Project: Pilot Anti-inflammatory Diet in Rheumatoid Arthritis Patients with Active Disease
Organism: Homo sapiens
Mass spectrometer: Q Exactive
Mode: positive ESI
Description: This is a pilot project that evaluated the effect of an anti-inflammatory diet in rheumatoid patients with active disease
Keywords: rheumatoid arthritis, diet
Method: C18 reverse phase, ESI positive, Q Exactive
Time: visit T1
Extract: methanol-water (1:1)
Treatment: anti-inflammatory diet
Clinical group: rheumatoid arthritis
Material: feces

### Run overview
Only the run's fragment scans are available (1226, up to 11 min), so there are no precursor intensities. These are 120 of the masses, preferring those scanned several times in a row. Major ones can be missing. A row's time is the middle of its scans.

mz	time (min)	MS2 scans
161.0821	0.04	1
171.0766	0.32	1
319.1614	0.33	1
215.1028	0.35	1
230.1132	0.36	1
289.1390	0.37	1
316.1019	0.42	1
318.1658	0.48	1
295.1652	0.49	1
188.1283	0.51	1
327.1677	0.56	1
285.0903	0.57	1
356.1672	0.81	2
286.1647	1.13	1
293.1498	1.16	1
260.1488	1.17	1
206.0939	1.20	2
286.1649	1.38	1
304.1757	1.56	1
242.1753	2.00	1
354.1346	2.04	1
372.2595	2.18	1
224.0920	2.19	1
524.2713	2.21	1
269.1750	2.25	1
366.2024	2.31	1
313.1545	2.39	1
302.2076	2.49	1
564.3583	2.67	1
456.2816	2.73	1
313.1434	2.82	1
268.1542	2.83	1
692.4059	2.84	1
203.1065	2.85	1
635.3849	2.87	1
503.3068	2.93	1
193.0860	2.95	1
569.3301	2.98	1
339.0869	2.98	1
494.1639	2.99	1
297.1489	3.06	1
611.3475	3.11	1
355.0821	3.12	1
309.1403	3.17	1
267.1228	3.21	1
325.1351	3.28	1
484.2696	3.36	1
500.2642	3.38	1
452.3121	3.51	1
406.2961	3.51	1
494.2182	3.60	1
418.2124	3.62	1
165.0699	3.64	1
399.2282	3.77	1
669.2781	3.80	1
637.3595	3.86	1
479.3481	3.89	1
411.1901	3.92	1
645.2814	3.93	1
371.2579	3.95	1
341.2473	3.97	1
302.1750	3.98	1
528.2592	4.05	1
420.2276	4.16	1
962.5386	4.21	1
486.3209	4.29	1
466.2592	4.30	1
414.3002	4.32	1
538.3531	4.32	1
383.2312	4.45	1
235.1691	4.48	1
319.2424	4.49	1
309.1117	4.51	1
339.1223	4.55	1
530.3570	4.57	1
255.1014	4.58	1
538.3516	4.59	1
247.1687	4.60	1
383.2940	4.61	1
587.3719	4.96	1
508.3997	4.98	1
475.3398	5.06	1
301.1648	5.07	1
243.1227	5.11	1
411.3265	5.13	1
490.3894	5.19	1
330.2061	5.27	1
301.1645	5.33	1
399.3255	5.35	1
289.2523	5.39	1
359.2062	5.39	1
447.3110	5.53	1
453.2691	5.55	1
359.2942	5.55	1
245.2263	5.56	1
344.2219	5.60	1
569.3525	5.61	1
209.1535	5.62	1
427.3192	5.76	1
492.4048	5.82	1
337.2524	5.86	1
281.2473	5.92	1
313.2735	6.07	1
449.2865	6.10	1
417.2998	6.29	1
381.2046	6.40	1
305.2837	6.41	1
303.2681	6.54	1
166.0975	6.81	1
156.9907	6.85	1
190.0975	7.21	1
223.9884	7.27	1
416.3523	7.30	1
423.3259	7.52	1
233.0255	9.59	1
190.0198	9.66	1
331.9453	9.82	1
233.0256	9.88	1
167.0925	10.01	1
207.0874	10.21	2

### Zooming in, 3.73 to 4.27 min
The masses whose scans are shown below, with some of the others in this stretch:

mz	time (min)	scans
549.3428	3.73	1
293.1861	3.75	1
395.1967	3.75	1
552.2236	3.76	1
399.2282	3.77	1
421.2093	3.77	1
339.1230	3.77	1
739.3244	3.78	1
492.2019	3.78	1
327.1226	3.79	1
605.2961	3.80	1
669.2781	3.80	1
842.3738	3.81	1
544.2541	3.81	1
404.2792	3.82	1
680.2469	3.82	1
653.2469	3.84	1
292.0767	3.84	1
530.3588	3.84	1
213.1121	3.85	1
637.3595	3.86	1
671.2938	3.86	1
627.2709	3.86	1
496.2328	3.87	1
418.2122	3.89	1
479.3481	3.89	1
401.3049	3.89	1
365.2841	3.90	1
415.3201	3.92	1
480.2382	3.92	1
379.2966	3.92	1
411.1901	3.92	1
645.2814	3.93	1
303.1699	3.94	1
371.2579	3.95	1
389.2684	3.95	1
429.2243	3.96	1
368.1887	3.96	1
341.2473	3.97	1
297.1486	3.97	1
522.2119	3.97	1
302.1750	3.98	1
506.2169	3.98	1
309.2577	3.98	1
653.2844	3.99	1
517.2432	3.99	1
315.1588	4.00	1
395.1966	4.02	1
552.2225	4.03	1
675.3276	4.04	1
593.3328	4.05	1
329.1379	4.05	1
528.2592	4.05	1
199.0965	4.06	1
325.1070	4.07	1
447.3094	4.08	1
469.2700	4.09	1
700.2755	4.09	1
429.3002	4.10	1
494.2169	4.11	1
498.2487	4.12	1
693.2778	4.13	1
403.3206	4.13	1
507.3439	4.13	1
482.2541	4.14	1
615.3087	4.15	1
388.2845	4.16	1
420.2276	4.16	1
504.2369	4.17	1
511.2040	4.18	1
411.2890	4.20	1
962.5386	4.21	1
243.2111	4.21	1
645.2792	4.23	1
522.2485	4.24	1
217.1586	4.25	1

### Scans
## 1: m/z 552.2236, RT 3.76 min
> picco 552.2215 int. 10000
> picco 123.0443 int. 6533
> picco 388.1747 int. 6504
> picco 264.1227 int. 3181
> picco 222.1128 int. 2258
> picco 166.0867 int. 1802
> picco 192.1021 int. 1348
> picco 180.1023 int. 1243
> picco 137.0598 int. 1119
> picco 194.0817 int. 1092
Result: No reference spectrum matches. No formula scored well. By mass alone: 166.0867 C9H12NO2+, 123.0443 C7H7O2+.

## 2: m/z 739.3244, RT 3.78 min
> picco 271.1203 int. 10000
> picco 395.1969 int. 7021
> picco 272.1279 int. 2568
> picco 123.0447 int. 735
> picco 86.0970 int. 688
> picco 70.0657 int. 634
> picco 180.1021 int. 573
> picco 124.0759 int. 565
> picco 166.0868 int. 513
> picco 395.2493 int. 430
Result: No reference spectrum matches. No formula scored well. By mass alone: 166.0868 C9H12NO2+, 124.0759 C7H10NO+, 123.0447 C7H7O2+, 86.0970 C5H12N+, 70.0657 C4H8N+.

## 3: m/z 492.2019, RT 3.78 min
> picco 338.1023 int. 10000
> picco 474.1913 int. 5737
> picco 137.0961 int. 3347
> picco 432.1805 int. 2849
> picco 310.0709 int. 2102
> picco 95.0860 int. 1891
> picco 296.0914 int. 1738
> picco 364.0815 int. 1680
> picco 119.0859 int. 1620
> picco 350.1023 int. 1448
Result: The ion is C28H30NO7+. Confidence 0.99.
Fragment ions: 95.0860 C7H11+; 119.0859 C9H11+; 137.0961 C9H13O+; 296.0914 C17H14NO4+; 310.0709 C17H12NO5+; 338.1023 C19H16NO5+; 350.1023 C20H16NO5+; 364.0815 C20H14NO6+; 432.1805 C26H26NO5+ loss of C2H4O2; 474.1913 C28H28NO6+ loss of H2O

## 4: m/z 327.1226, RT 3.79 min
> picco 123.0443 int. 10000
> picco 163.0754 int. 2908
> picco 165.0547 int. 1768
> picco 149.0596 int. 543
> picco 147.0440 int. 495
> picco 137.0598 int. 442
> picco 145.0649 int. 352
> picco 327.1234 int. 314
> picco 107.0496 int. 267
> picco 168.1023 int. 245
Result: The ion is C19H19O5+. Confidence 1.00.
Fragment ions: 123.0443 C7H7O2+; 137.0598 C8H9O2+; 147.0440 C9H7O2+; 149.0596 C9H9O2+; 163.0754 C10H11O2+; 165.0547 C9H9O3+; 327.1234 C19H19O5+ precursor

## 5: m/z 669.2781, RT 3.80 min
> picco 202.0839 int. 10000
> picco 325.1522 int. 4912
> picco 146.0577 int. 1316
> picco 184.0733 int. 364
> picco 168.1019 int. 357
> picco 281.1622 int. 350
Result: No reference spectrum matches. Tentative formulas, best first: C36H42N2NaO9+, score 0.36.

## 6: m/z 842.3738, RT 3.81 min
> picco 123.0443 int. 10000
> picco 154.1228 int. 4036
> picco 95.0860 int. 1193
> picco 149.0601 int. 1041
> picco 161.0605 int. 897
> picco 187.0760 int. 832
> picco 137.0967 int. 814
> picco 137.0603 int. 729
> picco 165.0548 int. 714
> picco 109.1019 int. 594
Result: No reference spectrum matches. No formula scored well. By mass alone: 154.1228 C9H16NO+, 137.0967 C9H13O+, 137.0603 C8H9O2+, 123.0443 C7H7O2+, 109.1019 C8H13+, 95.0860 C7H11+.

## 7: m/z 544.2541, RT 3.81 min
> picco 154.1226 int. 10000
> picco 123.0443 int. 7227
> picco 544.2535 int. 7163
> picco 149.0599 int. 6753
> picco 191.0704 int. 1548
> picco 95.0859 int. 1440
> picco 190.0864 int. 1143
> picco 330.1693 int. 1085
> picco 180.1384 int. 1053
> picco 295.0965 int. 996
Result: Ion formula probably C29H38NO9+. Confidence 0.86.
Fragment ions: 95.0859 C7H11+; 123.0443 C7H7O2+; 149.0599 C9H9O2+; 154.1226 C9H16NO+; 180.1384 C11H18NO+; 190.0864 C11H12NO2+; 191.0704 C11H11O3+; 295.0965 C18H15O4+; 330.1693 C19H24NO4+; 544.2535 C29H38NO9+ precursor

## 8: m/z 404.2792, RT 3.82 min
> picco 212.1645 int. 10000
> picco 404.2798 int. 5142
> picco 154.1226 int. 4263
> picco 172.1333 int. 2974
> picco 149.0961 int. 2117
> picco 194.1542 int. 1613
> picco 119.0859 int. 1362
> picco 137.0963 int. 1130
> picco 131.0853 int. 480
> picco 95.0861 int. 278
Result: The ion is C24H38NO4+. Confidence 0.97.
Fragment ions: 119.0859 C9H11+; 131.0853 C10H11+; 137.0963 C9H13O+; 149.0961 C10H13O+; 154.1226 C9H16NO+; 172.1333 C9H18NO2+; 194.1542 C12H20NO+; 212.1645 C12H22NO2+; 404.2798 C24H38NO4+ precursor

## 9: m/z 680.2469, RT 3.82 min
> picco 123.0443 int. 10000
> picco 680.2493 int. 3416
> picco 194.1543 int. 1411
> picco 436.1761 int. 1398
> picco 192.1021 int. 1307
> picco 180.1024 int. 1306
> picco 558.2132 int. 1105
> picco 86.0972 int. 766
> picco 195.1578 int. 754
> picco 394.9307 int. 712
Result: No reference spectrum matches. No formula scored well. By mass alone: 123.0443 C7H7O2+.

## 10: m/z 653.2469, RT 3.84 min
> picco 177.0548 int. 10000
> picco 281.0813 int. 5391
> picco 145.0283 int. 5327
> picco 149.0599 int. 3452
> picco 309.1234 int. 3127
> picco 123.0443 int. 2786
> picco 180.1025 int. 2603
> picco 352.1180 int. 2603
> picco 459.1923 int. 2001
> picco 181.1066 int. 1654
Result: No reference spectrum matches. Tentative formulas, best first: C35H38N2NaO9+, score 0.20. By mass alone: 123.0443 C7H7O2+.

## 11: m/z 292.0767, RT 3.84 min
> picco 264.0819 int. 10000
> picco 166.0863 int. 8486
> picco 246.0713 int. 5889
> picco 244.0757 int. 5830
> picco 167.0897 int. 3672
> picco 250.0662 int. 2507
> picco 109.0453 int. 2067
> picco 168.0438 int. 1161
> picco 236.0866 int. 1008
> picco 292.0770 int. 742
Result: The ion is C18H11FNO2+. Confidence 0.93.
Fragment ions: 168.0438 C11H6NO+; 236.0866 C16H11FN+ loss of C2O2; 244.0757 C17H10NO+ loss of CHFO; 246.0713 C17H9FN+ loss of CH2O2; 250.0662 C16H9FNO+ loss of C2H2O; 264.0819 C17H11FNO+ loss of CO; 292.0770 C18H11FNO2+ precursor

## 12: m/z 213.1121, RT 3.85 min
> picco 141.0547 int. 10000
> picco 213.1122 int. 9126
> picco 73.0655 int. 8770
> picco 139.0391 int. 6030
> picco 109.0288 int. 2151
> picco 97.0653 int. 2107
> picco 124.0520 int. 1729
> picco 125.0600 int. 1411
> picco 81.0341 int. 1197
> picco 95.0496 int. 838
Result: C11H17O4+; most likely C11H16O4 as [M+H]+. No structure assigned. Confidence 0.84.
Fragment ions: 73.0655 C4H9O+; 81.0341 C5H5O+; 95.0496 C6H7O+; 97.0653 C6H9O+; 109.0288 C6H5O2+; 124.0520 C7H8O2+•; 125.0600 C7H9O2+ loss of C4H8O2; 139.0391 C7H7O3+ loss of C4H10O; 141.0547 C7H9O3+ loss of C4H8O; 213.1122 C11H17O4+ precursor

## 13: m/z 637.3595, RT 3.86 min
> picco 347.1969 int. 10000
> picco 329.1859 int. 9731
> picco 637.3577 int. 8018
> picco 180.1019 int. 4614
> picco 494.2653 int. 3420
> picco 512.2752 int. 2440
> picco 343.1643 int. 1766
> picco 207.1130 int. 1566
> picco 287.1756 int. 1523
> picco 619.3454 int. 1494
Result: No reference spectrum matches. Tentative formulas, best first: C35H49N4O7+, score 0.29.

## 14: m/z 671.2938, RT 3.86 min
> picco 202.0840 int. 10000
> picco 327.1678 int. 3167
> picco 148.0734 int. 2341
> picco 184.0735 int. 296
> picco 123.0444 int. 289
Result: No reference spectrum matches. Tentative formulas, best first: C36H44N2NaO9+, score 0.32.

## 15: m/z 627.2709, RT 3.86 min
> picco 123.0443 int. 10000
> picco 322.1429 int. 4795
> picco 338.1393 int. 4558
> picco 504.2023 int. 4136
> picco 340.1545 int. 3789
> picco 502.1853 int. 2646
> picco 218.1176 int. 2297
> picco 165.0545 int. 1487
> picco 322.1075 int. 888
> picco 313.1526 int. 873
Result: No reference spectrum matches. No formula scored well. By mass alone: 123.0443 C7H7O2+.

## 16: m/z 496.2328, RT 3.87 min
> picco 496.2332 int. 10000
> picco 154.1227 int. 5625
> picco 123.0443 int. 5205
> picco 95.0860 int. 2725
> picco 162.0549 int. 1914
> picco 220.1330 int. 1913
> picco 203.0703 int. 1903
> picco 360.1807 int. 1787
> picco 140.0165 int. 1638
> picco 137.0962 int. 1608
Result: Ion formula probably C28H34NO7+. Confidence 0.79.
Fragment ions: 95.0860 C7H11+; 123.0443 C7H7O2+; 137.0962 C9H13O+; 154.1227 C9H16NO+; 162.0549 C9H8NO2+; 203.0703 C12H11O3+; 220.1330 C13H18NO2+; 360.1807 C20H26NO5+; 496.2332 C28H34NO7+ precursor

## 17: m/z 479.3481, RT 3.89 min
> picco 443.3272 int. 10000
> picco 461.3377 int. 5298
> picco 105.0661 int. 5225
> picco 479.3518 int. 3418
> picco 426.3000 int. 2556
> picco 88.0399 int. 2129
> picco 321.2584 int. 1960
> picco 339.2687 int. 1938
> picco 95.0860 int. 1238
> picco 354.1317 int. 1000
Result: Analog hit: Asn-UDCA | CC(CCC(=O)NC(CC(N)=O)C(=O)O)C1CCC2C3C(O)CC4CC(O)CCC4(C)C3CCC12C | [M+H]+ | delta -27.9949 | -CO. That gives C27H46N2O5 ([M+H]+). Treat the relationship as a lead only.
Fragment ions: 88.0399 C3H6NO2+; 95.0860 C7H11+; 105.0661 C3H9N2O2+; 321.2584 C24H33+; 339.2687 C24H35O+; 426.3000 C27H40NO3+ loss of 2 H2O + NH3; 443.3272 C27H43N2O3+ loss of 2 H2O; 461.3377 C27H45N2O4+ loss of H2O; 479.3518 C27H47N2O5+ precursor

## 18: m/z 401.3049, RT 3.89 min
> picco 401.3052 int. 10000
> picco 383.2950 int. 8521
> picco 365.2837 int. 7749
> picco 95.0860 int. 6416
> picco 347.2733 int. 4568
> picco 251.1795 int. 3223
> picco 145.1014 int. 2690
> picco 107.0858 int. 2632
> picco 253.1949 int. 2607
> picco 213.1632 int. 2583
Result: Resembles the [M+H-2H2O]+ spectrum of 5beta-Bufol (CC(CCCC(C)(O)CO)C1CCC2C3C(O)CC4CC(O)CCC4(C)C3CC(O)C12C, m/z 417.3363); the precursor differs by -CH4. Ion formula C26H41O3+. The scaffold is a hypothesis.
Fragment ions: 95.0860 C7H11+; 107.0858 C8H11+; 145.1014 C11H13+; 213.1632 C16H21+; 253.1949 C19H25+; 347.2733 C26H35+ loss of 3 H2O; 365.2837 C26H37O+ loss of 2 H2O; 383.2950 C26H39O2+ loss of H2O; 401.3052 C26H41O3+ precursor

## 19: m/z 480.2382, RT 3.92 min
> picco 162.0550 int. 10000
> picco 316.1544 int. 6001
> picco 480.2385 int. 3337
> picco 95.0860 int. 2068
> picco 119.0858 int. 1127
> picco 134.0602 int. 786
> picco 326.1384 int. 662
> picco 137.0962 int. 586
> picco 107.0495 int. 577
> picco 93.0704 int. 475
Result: Ion formula probably C28H34NO6+. Confidence 0.74.
Structure candidates for C28H33NO6 [M+H]+, most likely first: 8% CCCOc1ccc(C2CC(=O)NC3=C2C(=O)CC(c2ccc(OCC)c(OC)c2)C3)cc1OC; 7% CC1=CCC(=O)OC23C(=O)NC(Cc4ccc(O)cc4)C2C(C)C2(C)OC2C3C=CCC(C)C1=O; 6% Cytochalasin Z27, CC1=CCC(=O)OC23C(=O)NC(Cc4ccc(O)cc4)C2C(C)=C(C)C(O)C3C=CCC(C)C1=O; 3% CCOc1ccc(C2CC(=O)NC3=C2C(=O)CC(c2ccc(OC(C)C)c(OC)c2)C3)cc1OC; 76% something else
Fragment ions: 93.0704 C7H9+; 95.0860 C7H11+; 107.0495 C7H7O+; 119.0858 C9H11+; 134.0602 C8H8NO+; 137.0962 C9H13O+; 162.0550 C9H8NO2+; 316.1544 C18H22NO4+; 326.1384 C19H20NO4+; 480.2385 C28H34NO6+ precursor

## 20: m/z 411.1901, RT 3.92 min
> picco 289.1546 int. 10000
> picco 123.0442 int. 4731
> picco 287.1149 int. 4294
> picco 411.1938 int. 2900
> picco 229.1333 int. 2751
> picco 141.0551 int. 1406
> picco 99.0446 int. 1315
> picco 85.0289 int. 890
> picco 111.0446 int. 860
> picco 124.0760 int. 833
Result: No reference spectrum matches. Tentative formulas, best first: C23H27N2O5+, score 0.10. By mass alone: 141.0551 C7H9O3+, 124.0760 C7H10NO+, 123.0442 C7H7O2+, 111.0446 C6H7O2+, 99.0446 C5H7O2+, 85.0289 C4H5O2+.

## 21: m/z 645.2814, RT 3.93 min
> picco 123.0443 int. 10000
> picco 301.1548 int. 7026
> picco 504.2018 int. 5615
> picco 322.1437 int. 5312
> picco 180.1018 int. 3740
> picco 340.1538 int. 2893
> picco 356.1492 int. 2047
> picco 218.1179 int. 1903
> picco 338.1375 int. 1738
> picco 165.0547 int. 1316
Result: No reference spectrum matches. No formula scored well. By mass alone: 123.0443 C7H7O2+.

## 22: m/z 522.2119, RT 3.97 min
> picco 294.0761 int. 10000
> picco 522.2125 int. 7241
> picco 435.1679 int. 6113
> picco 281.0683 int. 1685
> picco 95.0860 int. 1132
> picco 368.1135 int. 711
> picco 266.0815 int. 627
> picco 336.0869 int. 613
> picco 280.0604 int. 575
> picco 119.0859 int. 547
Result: Best formula C29H31NO8 as [M+H]+; not identified further.
Fragment ions: 95.0860 C7H11+; 119.0859 C9H11+; 266.0815 C16H12NO3+; 280.0604 C16H10NO4+; 281.0683 C16H11NO4+•; 294.0761 C17H12NO4+; 336.0869 C19H14NO5+; 368.1135 C20H18NO6+; 435.1679 C25H25NO6+•; 522.2125 C29H32NO8+ precursor

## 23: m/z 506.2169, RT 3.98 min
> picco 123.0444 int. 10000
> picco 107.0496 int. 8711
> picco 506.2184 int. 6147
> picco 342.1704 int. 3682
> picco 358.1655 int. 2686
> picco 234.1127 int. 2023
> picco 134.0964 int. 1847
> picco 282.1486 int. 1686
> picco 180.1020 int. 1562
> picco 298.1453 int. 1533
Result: Formula only (level 4): C29H31NO7, [M+H]+.
Fragment ions: 107.0496 C7H7O+; 123.0444 C7H7O2+; 134.0964 C9H12N+; 180.1020 C10H14NO2+; 234.1127 C13H16NO3+; 282.1486 C18H20NO2+; 298.1453 C18H20NO3+; 342.1704 C20H24NO4+; 358.1655 C20H24NO5+; 506.2184 C29H32NO7+ precursor

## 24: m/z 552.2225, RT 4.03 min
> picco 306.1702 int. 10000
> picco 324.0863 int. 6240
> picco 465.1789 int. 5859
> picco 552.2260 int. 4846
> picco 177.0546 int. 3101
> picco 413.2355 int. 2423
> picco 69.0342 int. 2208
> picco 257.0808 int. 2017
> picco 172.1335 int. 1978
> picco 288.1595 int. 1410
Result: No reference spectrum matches. Tentative formulas, best first: C30H34NO9+, score 0.76. If C30H34NO9+: fragments: 324.0863 C18H14NO5+, 306.1702 C17H24NO4+, 288.1595 C17H22NO3+, 257.0808 C15H13O4+, 177.0546 C10H9O3+, 172.1335 C9H18NO2+, 69.0342 C4H5O+.

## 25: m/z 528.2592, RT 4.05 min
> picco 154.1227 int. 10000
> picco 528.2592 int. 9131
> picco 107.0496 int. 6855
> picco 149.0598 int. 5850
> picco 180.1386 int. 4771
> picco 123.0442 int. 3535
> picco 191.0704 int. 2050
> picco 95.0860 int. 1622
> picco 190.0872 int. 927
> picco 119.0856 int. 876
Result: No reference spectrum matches. No formula scored well. By mass alone: 154.1227 C9H16NO+, 123.0442 C7H7O2+, 119.0856 C9H11+, 107.0496 C7H7O+, 95.0860 C7H11+.

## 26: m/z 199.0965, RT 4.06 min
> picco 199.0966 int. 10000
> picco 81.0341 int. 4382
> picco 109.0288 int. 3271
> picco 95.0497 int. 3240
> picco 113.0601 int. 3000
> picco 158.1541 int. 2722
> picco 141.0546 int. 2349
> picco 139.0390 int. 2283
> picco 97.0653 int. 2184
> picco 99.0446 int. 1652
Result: C10H15O4+; most likely C10H14O4 as [M+H]+. No structure assigned. Confidence 0.75.
Structure candidates for C10H14O4 [M+H]+, most likely first: 23% 2-[5-(methoxymethyl)furan-2-yl]-1,3-dioxane, COCc1ccc(C2OCCCO2)o1; 77% something else
Fragment ions: 81.0341 C5H5O+; 95.0497 C6H7O+; 97.0653 C6H9O+; 99.0446 C5H7O2+; 109.0288 C6H5O2+ loss of C4H10O2; 113.0601 C6H9O2+ loss of C4H6O2; 139.0390 C7H7O3+ loss of C3H8O; 141.0546 C7H9O3+ loss of C3H6O; 199.0966 C10H15O4+ precursor

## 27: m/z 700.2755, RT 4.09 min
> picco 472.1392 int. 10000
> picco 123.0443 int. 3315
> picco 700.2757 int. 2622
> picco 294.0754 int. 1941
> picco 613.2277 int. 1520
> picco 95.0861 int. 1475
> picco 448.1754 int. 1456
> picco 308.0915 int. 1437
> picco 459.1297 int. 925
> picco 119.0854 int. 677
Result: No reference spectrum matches. No formula scored well. By mass alone: 123.0443 C7H7O2+, 119.0854 C9H11+, 95.0861 C7H11+.

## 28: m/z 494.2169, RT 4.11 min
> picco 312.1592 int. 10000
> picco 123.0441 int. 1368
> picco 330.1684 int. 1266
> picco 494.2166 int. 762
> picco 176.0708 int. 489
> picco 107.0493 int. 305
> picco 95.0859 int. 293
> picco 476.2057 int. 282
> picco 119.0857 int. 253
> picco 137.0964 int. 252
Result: Ion formula probably C28H32NO7+. Confidence 0.74.
Fragment ions: 123.0441 C7H7O2+; 176.0708 C10H10NO2+; 312.1592 C19H22NO3+; 330.1684 C16H26O7+•; 494.2166 C28H32NO7+ precursor

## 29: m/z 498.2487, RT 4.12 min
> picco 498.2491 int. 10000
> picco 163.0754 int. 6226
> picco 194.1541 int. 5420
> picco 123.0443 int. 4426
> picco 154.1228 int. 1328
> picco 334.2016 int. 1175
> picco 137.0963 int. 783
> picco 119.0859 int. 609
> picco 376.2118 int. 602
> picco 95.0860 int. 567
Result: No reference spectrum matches. Tentative formulas, best first: C28H36NO7+, score 0.87. If C28H36NO7+: fragments: 376.2118 C21H30NO5+, 334.2016 C19H28NO4+, 194.1541 C12H20NO+, 163.0754 C10H11O2+, 154.1228 C9H16NO+, 137.0963 C9H13O+, 123.0443 C7H7O2+, 119.0859 C9H11+, 95.0860 C7H11+.

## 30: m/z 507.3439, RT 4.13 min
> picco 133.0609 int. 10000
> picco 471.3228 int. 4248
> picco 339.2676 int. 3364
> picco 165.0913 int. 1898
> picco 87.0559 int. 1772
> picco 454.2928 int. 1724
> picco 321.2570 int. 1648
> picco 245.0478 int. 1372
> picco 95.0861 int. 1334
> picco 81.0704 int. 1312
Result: Likely Asn-UDCA, CC(CCC(=O)NC(CC(N)=O)C(=O)O)C1CCC2C3C(O)CC4CC(O)CCC4(C)C3CCC12C or a close isomer (C28H46N2O6, [M+H]+). Confidence 0.90. Likely class: Steroids and steroid derivatives.
Fragment ions: 81.0704 C6H9+; 87.0559 C3H7N2O+; 95.0861 C7H11+; 133.0609 C4H9N2O3+; 165.0913 C10H13O2+; 339.2676 C24H35O+; 471.3228 C28H43N2O4+ loss of 2 H2O

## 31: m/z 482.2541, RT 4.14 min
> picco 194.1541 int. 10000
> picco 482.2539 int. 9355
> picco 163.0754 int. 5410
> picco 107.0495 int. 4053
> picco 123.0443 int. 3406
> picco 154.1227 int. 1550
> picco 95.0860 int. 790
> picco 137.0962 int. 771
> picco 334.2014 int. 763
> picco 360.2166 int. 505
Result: Ion formula probably C28H36NO6+. Confidence 0.54.
Fragment ions: 95.0860 C7H11+; 107.0495 C7H7O+; 123.0443 C7H7O2+; 137.0962 C9H13O+; 154.1227 C9H16NO+; 163.0754 C10H11O2+; 194.1541 C12H20NO+; 334.2014 C19H28NO4+; 360.2166 C21H30NO4+; 482.2539 C28H36NO6+ precursor

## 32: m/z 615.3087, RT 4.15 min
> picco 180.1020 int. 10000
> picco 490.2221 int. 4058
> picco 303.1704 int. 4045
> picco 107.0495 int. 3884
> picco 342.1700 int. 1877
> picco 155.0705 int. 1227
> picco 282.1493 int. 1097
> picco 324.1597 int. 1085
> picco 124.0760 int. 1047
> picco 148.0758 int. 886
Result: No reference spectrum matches. No formula scored well. By mass alone: 155.0705 C8H11O3+, 124.0760 C7H10NO+, 107.0495 C7H7O+.

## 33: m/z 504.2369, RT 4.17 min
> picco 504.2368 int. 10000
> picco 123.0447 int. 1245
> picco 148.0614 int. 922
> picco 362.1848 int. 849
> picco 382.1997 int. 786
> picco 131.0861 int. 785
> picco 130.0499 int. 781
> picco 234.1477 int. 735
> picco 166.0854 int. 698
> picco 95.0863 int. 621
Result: Ion formula probably C30H34NO6+. Another ion of the same compound would help confirm this. Confidence 0.51.
Fragment ions: 95.0863 C7H11+; 123.0447 C7H7O2+; 130.0499 C5H8NO3+; 131.0861 C10H11+; 148.0614 C5H10NO4+; 504.2368 C30H34NO6+ precursor

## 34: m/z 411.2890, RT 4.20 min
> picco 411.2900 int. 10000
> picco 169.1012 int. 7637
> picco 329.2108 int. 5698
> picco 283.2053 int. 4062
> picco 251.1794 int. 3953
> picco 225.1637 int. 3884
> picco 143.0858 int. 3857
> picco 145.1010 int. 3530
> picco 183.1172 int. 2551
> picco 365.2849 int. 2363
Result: The ion is C27H39O3+. Confidence 0.99. Likely class: Steroids and steroid derivatives.
Fragment ions: 143.0858 C11H11+; 145.1010 C11H13+; 169.1012 C13H13+; 183.1172 C14H15+; 225.1637 C17H21+; 251.1794 C19H23+; 283.2053 C20H27O+; 329.2108 C21H29O3+ loss of C6H10; 365.2849 C26H37O+ loss of CH2O2; 411.2900 C27H39O3+ precursor

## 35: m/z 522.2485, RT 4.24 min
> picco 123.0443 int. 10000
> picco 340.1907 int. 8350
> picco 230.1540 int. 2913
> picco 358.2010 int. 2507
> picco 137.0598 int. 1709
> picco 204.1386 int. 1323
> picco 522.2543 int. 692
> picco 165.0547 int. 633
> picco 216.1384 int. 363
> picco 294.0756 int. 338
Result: Ion formula probably C30H36NO7+. Confidence 0.70.
Fragment ions: 123.0443 C7H7O2+; 137.0598 C8H9O2+; 165.0547 C9H9O3+; 204.1386 C13H18NO+; 230.1540 C15H20NO+; 340.1907 C21H26NO3+; 358.2010 C21H28NO4+; 522.2543 C30H36NO7+ precursor

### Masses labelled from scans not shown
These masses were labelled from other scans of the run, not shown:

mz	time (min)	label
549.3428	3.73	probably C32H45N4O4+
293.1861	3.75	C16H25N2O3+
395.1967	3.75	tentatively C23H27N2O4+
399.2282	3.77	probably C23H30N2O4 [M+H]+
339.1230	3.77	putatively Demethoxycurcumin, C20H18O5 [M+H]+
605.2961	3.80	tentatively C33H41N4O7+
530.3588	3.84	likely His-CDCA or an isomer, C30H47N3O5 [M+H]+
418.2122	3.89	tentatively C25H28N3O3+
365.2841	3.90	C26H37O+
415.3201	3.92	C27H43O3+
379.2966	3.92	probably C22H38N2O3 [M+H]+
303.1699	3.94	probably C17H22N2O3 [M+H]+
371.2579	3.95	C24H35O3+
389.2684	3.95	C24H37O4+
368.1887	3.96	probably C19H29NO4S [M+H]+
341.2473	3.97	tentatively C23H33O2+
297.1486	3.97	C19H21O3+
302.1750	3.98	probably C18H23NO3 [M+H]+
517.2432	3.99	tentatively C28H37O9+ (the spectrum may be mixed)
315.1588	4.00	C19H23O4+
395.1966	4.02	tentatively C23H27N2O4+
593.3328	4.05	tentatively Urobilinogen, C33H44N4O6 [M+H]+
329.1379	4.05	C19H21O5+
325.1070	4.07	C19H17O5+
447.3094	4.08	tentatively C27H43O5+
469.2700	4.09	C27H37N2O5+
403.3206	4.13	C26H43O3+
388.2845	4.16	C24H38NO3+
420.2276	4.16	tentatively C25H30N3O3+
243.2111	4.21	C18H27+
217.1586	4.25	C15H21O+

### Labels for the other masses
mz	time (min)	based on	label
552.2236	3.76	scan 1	unknown
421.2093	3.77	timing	probably [M+Na]+ of the molecule that gives 399.2282 (C23H30N2O4)
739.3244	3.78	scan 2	unknown
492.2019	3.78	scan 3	C28H30NO7+
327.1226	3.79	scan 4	C19H19O5+
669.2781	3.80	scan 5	unknown
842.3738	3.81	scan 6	unknown
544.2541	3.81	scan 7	tentatively C29H38NO9+
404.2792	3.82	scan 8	C24H38NO4+
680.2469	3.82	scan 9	unknown
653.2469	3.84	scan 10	unknown
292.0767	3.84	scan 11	C18H11FNO2+
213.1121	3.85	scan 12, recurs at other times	probably C11H16O4 [M+H]+ (perhaps background, or a peak's tail)
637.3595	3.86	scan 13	unknown
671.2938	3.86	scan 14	unknown
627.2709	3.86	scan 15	unknown
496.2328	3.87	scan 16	tentatively C28H34NO7+
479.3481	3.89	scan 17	probably C27H46N2O5 [M+H]+
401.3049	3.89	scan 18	C26H41O3+
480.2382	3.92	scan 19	tentatively C28H34NO6+
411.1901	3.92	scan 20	unknown
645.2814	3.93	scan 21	unknown
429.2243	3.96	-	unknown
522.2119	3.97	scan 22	probably C29H31NO8 [M+H]+
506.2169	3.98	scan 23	probably C29H31NO7 [M+H]+
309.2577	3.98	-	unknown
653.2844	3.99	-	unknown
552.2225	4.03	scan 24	unknown
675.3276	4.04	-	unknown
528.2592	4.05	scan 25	unknown
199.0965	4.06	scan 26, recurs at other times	probably C10H14O4 [M+H]+ (perhaps background, or a peak's tail)
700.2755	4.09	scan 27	unknown
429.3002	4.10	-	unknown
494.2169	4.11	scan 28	tentatively C28H32NO7+
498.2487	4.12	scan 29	unknown
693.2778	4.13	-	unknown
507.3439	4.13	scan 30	likely Asn-UDCA or an isomer, C28H46N2O6 [M+H]+
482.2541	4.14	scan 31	tentatively C28H36NO6+
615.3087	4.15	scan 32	unknown
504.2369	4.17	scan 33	tentatively C30H34NO6+
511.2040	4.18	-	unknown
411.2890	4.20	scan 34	C27H39O3+
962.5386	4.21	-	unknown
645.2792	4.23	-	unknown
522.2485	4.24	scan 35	tentatively C30H36NO7+

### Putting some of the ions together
- At 3.77 min, 2 masses probably come from one molecule, C23H30N2O4: 399.2282 [M+H]+ and 421.2093 [M+Na]+.